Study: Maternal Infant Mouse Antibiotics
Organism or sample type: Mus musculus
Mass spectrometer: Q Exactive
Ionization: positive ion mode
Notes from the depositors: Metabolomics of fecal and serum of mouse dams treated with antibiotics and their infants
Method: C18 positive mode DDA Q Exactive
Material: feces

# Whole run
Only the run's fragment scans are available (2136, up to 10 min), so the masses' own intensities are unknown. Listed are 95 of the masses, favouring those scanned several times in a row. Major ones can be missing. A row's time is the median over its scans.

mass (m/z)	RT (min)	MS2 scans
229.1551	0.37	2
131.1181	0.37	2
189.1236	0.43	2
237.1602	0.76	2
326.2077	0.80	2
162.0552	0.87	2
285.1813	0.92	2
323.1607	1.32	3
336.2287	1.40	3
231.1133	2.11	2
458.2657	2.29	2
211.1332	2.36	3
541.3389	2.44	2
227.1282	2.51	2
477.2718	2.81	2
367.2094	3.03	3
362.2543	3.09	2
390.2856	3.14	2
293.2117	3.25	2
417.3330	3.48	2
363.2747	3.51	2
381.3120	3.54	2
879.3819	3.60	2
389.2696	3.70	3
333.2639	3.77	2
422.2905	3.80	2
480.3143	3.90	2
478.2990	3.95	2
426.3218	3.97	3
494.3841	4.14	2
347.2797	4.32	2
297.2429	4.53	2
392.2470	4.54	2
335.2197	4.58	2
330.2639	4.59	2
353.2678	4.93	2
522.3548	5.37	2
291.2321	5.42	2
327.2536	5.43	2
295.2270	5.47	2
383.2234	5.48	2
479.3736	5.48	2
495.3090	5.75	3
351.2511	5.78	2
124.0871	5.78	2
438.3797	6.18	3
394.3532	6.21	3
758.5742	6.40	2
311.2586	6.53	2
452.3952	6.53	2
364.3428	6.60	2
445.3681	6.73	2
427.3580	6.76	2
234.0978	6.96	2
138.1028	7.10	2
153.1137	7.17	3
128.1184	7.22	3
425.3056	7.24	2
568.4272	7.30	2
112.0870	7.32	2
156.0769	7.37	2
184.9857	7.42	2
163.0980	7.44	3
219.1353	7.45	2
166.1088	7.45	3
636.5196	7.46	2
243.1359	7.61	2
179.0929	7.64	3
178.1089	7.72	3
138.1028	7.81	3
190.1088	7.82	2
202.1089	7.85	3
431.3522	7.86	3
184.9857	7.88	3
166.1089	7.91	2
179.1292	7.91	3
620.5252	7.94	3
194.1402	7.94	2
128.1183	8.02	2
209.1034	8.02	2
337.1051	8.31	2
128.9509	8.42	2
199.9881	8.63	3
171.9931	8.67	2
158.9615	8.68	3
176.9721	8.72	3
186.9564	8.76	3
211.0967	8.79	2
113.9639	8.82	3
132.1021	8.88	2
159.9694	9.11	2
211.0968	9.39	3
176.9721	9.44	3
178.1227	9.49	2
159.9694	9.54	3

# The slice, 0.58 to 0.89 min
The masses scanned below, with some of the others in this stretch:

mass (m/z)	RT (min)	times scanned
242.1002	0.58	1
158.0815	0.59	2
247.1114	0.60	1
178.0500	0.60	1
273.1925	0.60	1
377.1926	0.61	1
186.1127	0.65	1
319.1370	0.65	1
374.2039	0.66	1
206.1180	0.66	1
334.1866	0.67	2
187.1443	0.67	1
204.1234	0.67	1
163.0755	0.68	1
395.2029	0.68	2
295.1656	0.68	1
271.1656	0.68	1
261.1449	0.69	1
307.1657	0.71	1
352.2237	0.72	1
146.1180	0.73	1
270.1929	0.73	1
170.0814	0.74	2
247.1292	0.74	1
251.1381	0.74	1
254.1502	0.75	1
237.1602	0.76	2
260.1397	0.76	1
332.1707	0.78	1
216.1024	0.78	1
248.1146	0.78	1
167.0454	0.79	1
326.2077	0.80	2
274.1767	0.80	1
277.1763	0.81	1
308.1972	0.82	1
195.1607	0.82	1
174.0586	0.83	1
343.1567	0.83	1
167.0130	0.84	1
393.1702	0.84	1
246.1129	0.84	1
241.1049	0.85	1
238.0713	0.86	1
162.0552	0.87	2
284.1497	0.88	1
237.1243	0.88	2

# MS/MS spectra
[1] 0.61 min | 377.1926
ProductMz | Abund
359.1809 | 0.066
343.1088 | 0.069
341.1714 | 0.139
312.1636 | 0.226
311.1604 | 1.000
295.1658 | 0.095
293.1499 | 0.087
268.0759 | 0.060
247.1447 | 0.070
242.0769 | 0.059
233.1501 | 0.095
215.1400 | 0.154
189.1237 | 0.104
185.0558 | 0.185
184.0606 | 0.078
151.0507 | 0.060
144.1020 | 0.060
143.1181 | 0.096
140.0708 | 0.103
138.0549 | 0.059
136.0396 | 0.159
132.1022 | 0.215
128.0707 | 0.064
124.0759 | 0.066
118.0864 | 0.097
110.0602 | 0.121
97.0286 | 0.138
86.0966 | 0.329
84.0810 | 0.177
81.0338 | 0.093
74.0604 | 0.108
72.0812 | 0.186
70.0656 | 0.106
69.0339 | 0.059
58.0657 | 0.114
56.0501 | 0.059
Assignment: Fragments: 311.1604 C15H23N2O5+, 86.0966 C5H12N+. Best ion formula, uncertain: C16H29N2O8+.

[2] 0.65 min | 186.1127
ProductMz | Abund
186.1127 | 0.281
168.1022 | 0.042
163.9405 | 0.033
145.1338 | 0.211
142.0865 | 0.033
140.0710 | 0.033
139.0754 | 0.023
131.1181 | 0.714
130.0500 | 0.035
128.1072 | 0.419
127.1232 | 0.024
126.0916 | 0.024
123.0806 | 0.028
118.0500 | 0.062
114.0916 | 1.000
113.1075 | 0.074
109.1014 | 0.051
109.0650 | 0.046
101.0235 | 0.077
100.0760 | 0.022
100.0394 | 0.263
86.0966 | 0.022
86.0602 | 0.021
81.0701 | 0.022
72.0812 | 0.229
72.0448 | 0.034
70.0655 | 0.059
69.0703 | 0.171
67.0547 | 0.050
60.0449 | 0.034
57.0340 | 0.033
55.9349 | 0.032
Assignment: Assigned product ions: 128.1072 C7H14NO+, 114.0916 C6H12NO+. The ion is C9H16NO3+.

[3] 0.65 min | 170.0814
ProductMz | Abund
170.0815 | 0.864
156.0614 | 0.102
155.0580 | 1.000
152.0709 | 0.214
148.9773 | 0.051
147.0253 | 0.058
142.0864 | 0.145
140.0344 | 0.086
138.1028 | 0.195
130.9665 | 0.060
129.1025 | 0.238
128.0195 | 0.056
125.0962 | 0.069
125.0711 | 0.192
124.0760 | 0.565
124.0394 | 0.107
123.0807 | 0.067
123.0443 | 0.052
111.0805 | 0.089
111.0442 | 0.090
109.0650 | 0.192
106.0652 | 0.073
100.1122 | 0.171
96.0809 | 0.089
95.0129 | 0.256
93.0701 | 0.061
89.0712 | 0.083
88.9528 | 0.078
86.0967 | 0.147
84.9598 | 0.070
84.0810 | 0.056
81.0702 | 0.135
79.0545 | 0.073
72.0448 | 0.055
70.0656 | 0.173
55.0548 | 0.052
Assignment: Fragments: 124.0760 C7H10NO+, 95.0129 C5H3O2+. The ion is C8H12NO3+.

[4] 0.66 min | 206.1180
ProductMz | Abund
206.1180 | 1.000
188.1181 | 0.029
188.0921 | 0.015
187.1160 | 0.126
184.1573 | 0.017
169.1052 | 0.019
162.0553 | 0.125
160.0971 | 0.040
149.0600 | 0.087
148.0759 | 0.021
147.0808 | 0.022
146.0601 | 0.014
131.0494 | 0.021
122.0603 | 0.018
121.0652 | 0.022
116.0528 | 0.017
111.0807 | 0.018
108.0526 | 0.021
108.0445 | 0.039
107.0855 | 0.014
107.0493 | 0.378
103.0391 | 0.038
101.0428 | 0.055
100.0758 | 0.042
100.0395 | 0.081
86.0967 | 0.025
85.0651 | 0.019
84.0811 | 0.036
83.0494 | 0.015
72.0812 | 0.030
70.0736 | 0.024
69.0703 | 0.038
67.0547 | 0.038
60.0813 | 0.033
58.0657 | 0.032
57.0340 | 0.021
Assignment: Fragment formulas: 162.0553 C9H8NO2+, 149.0600 C9H9O2+, 107.0493 C7H7O+. Best ion formula, uncertain: C12H16NO2+.

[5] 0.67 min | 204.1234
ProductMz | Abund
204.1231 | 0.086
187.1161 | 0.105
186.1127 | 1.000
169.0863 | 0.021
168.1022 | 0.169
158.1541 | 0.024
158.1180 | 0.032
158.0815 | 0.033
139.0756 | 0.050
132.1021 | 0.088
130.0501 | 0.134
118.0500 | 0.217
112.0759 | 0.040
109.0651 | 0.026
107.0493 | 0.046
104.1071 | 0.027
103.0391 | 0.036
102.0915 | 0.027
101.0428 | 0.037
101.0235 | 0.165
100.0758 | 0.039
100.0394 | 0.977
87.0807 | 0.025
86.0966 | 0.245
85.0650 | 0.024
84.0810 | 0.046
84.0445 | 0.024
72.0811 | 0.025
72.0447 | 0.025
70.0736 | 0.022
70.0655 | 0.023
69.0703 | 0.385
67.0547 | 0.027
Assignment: Fragments: 186.1127 C9H16NO3+, 100.0394 C4H6NO2+, 86.0966 C5H12N+, 69.0703 C5H9+. The ion is C9H18NO4+.

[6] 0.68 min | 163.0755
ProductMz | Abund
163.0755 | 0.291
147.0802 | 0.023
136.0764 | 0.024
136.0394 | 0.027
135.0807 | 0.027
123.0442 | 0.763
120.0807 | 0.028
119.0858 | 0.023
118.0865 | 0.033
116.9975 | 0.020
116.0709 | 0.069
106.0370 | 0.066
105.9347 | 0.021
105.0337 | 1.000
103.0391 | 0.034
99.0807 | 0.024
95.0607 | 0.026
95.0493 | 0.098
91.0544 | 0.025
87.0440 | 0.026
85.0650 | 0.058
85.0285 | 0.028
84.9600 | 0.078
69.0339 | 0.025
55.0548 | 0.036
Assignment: Fragments: 123.0442 C7H7O2+, 105.0337 C7H5O+, 95.0493 C6H7O+. C10H11O2+; most likely C10H10O2 as [M+H]+. No structure assigned.
Chance of each structure:
Allyl benzoate, C=CCOC(=O)c1ccccc1 as [M+H]+ (0.16)
prop-1-en-2-yl benzoate, C=C(C)OC(=O)c1ccccc1 as [M+H]+ (0.06)
CC(C)C(=O)c1ccc(O)c(O)c1 as [M+H-H2O]+ (0.05)
none of these (0.73)

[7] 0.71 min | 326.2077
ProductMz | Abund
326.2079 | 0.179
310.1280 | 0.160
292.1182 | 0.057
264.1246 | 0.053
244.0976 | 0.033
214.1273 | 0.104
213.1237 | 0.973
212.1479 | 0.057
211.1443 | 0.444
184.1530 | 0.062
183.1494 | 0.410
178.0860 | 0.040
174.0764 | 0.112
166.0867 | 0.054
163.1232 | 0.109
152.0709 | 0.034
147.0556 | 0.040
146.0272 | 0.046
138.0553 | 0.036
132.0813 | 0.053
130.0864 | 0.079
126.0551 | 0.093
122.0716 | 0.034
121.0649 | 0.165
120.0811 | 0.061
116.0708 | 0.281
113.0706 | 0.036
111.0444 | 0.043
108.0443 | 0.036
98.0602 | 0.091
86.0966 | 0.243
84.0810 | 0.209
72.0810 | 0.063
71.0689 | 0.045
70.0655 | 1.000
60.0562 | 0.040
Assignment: Fragment formulas: 213.1237 C10H17N2O3+, 211.1443 C11H19N2O2+, 70.0655 C4H8N+. Tentatively Ile-Pro-Pro, CCC(C)C(N)C(=O)N1CCCC1C(=O)N1CCCC1C(=O)O or a related isomer (C16H27N3O4, [M+H]+). Class: Polypeptides.

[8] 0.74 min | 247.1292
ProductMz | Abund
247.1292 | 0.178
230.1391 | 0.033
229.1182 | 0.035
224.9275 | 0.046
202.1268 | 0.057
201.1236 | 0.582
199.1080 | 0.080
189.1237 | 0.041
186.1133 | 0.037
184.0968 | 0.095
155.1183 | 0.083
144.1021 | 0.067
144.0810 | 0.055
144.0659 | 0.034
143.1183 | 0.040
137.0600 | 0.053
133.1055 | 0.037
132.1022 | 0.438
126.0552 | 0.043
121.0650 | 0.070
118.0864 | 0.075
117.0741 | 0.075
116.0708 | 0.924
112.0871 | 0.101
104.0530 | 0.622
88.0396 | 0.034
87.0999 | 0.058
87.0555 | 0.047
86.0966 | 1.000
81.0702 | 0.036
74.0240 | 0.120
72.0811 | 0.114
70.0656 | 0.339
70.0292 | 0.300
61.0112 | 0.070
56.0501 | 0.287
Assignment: Fragment formulas: 201.1236 C9H17N2O3+, 132.1022 C6H14NO2+, 116.0708 C5H10NO2+, 86.0966 C5H12N+. Tentatively Asp-Ile, CCC(C)C(NC(=O)C(N)CC(=O)O)C(=O)O or a related isomer (C10H18N2O5, [M+H]+). Class: Carboxylic acids and derivatives.

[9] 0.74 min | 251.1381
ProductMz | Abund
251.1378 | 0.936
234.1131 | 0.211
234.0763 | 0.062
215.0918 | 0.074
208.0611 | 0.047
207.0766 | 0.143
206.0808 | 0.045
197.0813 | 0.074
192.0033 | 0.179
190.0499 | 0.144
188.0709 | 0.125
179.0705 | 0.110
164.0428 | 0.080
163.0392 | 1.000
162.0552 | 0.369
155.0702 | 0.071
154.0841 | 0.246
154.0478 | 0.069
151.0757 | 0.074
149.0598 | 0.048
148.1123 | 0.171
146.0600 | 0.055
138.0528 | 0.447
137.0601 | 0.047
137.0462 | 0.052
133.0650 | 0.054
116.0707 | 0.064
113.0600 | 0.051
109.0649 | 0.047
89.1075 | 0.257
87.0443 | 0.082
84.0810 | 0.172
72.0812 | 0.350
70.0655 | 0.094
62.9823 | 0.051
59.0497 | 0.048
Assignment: By mass alone: 148.1123 C10H14N+, 89.1075 C4H13N2+, 84.0810 C5H10N+, 72.0812 C4H10N+, 70.0655 C4H8N+.

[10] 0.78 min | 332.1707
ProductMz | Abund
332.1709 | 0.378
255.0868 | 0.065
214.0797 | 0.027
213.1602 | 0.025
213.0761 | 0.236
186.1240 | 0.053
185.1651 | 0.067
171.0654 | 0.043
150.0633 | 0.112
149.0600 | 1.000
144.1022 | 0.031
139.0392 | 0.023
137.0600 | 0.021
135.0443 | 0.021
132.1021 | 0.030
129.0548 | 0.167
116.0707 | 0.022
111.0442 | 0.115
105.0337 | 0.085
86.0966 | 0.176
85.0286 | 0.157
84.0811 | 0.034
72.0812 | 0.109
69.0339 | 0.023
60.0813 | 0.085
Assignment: Fragments: 213.0761 C10H13O5+, 149.0600 C9H9O2+. The ion is C15H26NO7+. Class: Fatty Acyls.

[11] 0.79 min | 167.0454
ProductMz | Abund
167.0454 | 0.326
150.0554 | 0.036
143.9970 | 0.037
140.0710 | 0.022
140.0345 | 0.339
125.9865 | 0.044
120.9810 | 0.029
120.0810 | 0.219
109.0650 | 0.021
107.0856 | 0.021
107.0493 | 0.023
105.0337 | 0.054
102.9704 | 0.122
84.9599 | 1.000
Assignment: C7H7N2O3+; most likely C7H6N2O3 as [M+H]+. No structure assigned. Much of the strong signal is not assigned to this ion.

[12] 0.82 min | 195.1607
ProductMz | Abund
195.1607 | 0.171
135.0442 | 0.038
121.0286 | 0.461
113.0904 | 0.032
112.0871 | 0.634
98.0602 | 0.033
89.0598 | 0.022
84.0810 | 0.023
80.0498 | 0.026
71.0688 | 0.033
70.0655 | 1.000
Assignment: Fragment formulas: 112.0871 C5H10N3+, 70.0655 C4H8N+. Best ion formula, uncertain: C10H19N4+.

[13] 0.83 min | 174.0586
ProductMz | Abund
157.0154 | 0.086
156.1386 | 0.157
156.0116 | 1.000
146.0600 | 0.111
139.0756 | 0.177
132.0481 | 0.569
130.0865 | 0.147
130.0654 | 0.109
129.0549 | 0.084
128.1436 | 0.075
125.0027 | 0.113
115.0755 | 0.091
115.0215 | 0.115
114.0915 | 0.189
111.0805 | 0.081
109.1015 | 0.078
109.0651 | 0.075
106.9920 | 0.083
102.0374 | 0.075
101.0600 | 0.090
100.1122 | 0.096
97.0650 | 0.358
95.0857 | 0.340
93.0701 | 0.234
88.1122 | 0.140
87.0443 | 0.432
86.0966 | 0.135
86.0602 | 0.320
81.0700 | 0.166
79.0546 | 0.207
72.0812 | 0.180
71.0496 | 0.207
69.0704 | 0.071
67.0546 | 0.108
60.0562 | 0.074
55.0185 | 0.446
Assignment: Assigned ions: 132.0481 C5H10NOS+, 87.0443 C4H7O2+, 55.0185 C3H3O+. Best ion formula, uncertain: C7H12NO2S+.
Chance of each structure:
3-(2-acetamidoethylsulfanyl)propanoic acid, CC(=O)NCCSCCC(=O)O as [M+H-H2O]+ (0.28)
S-(2-acetamidoethyl) prop-2-enethioate, C=CC(=O)SCCNC(C)=O as [M+H]+ (0.10)
CC(=O)NCCSC(=O)C(C)O as [M+H-H2O]+ (in silico) (0.03)
none of these (0.59)

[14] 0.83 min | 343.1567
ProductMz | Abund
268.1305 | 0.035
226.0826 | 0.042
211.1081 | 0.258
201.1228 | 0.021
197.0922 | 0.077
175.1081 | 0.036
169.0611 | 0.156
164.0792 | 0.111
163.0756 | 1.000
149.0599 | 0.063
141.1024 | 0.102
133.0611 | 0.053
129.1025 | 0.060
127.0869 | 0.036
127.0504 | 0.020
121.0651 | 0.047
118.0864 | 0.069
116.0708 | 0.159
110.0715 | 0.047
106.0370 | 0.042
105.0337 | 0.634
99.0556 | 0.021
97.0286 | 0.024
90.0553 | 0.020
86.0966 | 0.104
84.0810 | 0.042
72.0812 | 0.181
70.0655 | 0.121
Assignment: By mass alone: 141.1024 C7H13N2O+, 116.0708 C5H10NO2+, 86.0966 C5H12N+, 72.0812 C4H10N+, 70.0655 C4H8N+.

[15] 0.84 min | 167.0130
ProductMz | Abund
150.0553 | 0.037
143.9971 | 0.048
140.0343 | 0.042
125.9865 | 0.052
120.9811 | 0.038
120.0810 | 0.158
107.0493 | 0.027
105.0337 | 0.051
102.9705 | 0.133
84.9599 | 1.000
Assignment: Probably not a sample metabolite as such: calcium adduct ion, CaC5H7N2O2+.

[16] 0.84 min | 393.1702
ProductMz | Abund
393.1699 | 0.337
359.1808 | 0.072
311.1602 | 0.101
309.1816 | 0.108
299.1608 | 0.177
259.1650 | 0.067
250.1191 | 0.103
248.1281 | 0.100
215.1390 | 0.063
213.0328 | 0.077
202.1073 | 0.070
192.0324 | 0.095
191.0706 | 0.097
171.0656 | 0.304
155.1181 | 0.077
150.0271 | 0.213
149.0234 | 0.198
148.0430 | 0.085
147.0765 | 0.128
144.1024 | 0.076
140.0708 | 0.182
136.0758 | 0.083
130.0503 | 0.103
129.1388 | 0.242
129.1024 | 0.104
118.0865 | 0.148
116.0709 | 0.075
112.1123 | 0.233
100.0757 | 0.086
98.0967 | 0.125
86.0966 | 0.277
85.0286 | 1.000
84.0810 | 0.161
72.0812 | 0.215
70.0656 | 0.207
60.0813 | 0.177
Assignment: Formula candidates: C16H29N2O7S+ 0.12. By mass alone: 171.0656 C8H11O4+, 129.1388 C7H17N2+, 112.1123 C7H14N+, 86.0966 C5H12N+, 85.0286 C4H5O2+.

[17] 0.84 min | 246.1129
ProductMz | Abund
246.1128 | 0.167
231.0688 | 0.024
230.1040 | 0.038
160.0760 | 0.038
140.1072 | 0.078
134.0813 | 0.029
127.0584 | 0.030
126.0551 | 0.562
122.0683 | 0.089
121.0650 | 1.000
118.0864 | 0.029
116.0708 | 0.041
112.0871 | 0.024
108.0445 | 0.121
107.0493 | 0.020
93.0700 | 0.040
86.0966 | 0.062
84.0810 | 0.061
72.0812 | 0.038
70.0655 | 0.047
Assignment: Fragments: 126.0551 C6H8NO2+, 121.0650 C8H9O+. Best ion formula, uncertain: C14H16NO3+.

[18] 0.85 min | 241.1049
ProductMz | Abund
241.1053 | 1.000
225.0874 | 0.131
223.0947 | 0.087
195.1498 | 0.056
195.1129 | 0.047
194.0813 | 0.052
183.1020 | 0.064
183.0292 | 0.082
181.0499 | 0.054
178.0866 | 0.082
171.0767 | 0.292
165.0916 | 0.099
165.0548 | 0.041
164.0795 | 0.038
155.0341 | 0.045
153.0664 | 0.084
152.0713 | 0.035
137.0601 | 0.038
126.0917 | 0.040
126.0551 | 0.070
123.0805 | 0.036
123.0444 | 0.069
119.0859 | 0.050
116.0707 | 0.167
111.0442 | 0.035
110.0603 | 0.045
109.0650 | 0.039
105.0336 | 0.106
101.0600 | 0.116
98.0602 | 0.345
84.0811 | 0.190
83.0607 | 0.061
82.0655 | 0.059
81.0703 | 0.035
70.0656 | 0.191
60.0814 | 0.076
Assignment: Formula candidates: C8H13N6O3+ 0.60. Top candidate: [M+H]+ of C8H12N6O3. If C8H13N6O3+: assigned ions: 98.0602 C5H8NO+, 70.0656 C4H8N+. Mass differences fit H2O to 223.0947.

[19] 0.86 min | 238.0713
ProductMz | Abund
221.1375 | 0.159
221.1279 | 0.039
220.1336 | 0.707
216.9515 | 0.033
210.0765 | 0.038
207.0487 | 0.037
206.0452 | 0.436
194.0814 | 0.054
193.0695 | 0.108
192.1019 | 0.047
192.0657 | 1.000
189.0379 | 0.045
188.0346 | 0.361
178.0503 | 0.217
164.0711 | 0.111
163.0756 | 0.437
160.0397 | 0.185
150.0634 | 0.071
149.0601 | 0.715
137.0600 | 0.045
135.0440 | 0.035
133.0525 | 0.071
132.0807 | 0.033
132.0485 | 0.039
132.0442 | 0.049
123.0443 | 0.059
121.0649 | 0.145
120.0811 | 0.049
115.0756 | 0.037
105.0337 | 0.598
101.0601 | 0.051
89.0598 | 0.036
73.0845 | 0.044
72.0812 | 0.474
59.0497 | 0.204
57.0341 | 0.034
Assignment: Peaks explained: 192.0657 C10H10NO3+, 149.0601 C9H9O2+. C11H12NO5+; most likely C11H11NO5 as [M+H]+. No structure assigned.

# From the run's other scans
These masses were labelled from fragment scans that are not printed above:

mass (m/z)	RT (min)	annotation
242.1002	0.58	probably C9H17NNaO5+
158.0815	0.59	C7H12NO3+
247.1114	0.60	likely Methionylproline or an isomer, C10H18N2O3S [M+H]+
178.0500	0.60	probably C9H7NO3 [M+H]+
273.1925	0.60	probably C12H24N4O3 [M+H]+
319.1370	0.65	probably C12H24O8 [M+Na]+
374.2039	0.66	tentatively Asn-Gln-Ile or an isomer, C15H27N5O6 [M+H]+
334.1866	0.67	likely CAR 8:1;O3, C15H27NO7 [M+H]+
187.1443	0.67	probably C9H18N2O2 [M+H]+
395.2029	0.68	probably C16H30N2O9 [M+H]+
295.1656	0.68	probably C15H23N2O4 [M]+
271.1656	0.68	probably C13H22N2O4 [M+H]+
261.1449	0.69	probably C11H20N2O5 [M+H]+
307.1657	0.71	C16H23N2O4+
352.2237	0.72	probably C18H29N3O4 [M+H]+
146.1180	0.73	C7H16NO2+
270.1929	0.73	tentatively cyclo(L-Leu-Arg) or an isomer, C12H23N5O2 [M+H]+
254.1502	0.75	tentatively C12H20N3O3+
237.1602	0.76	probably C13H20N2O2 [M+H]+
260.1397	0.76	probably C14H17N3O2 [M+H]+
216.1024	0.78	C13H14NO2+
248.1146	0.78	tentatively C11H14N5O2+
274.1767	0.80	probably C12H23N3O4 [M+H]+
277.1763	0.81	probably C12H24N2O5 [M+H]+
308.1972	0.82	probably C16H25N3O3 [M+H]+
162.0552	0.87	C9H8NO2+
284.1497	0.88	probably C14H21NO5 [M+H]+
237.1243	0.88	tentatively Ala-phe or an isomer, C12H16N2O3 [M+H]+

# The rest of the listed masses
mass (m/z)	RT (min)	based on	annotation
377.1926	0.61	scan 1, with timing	probably [M+H-H2O]+ of the molecule that gives 395.2029 (C16H30N2O9)
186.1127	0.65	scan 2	C9H16NO3+
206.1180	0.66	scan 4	tentatively C12H16NO2+
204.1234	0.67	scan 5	C9H18NO4+
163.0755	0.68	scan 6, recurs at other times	probably C10H10O2 [M+H]+ (perhaps background, or a peak's tail)
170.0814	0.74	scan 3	C8H12NO3+
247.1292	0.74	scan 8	tentatively Asp-Ile or an isomer, C10H18N2O5 [M+H]+
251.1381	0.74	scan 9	no label
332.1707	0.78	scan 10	C15H26NO7+
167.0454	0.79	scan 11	probably C7H6N2O3 [M+H]+ (the spectrum may be mixed)
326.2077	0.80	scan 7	tentatively Ile-Pro-Pro or an isomer, C16H27N3O4 [M+H]+
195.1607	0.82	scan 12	tentatively C10H19N4+
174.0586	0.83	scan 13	tentatively C7H12NO2S+
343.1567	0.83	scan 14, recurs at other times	no label (perhaps background, or a peak's tail)
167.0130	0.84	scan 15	probably a calcium adduct ion
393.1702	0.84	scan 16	no label
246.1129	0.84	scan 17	tentatively C14H16NO3+
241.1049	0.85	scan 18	no label
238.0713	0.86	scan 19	probably C11H11NO5 [M+H]+

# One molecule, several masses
- At 0.68 min, 2 masses probably come from one molecule, C16H30N2O9: 395.2029 [M+H]+ and 377.1926 [M+H-H2O]+.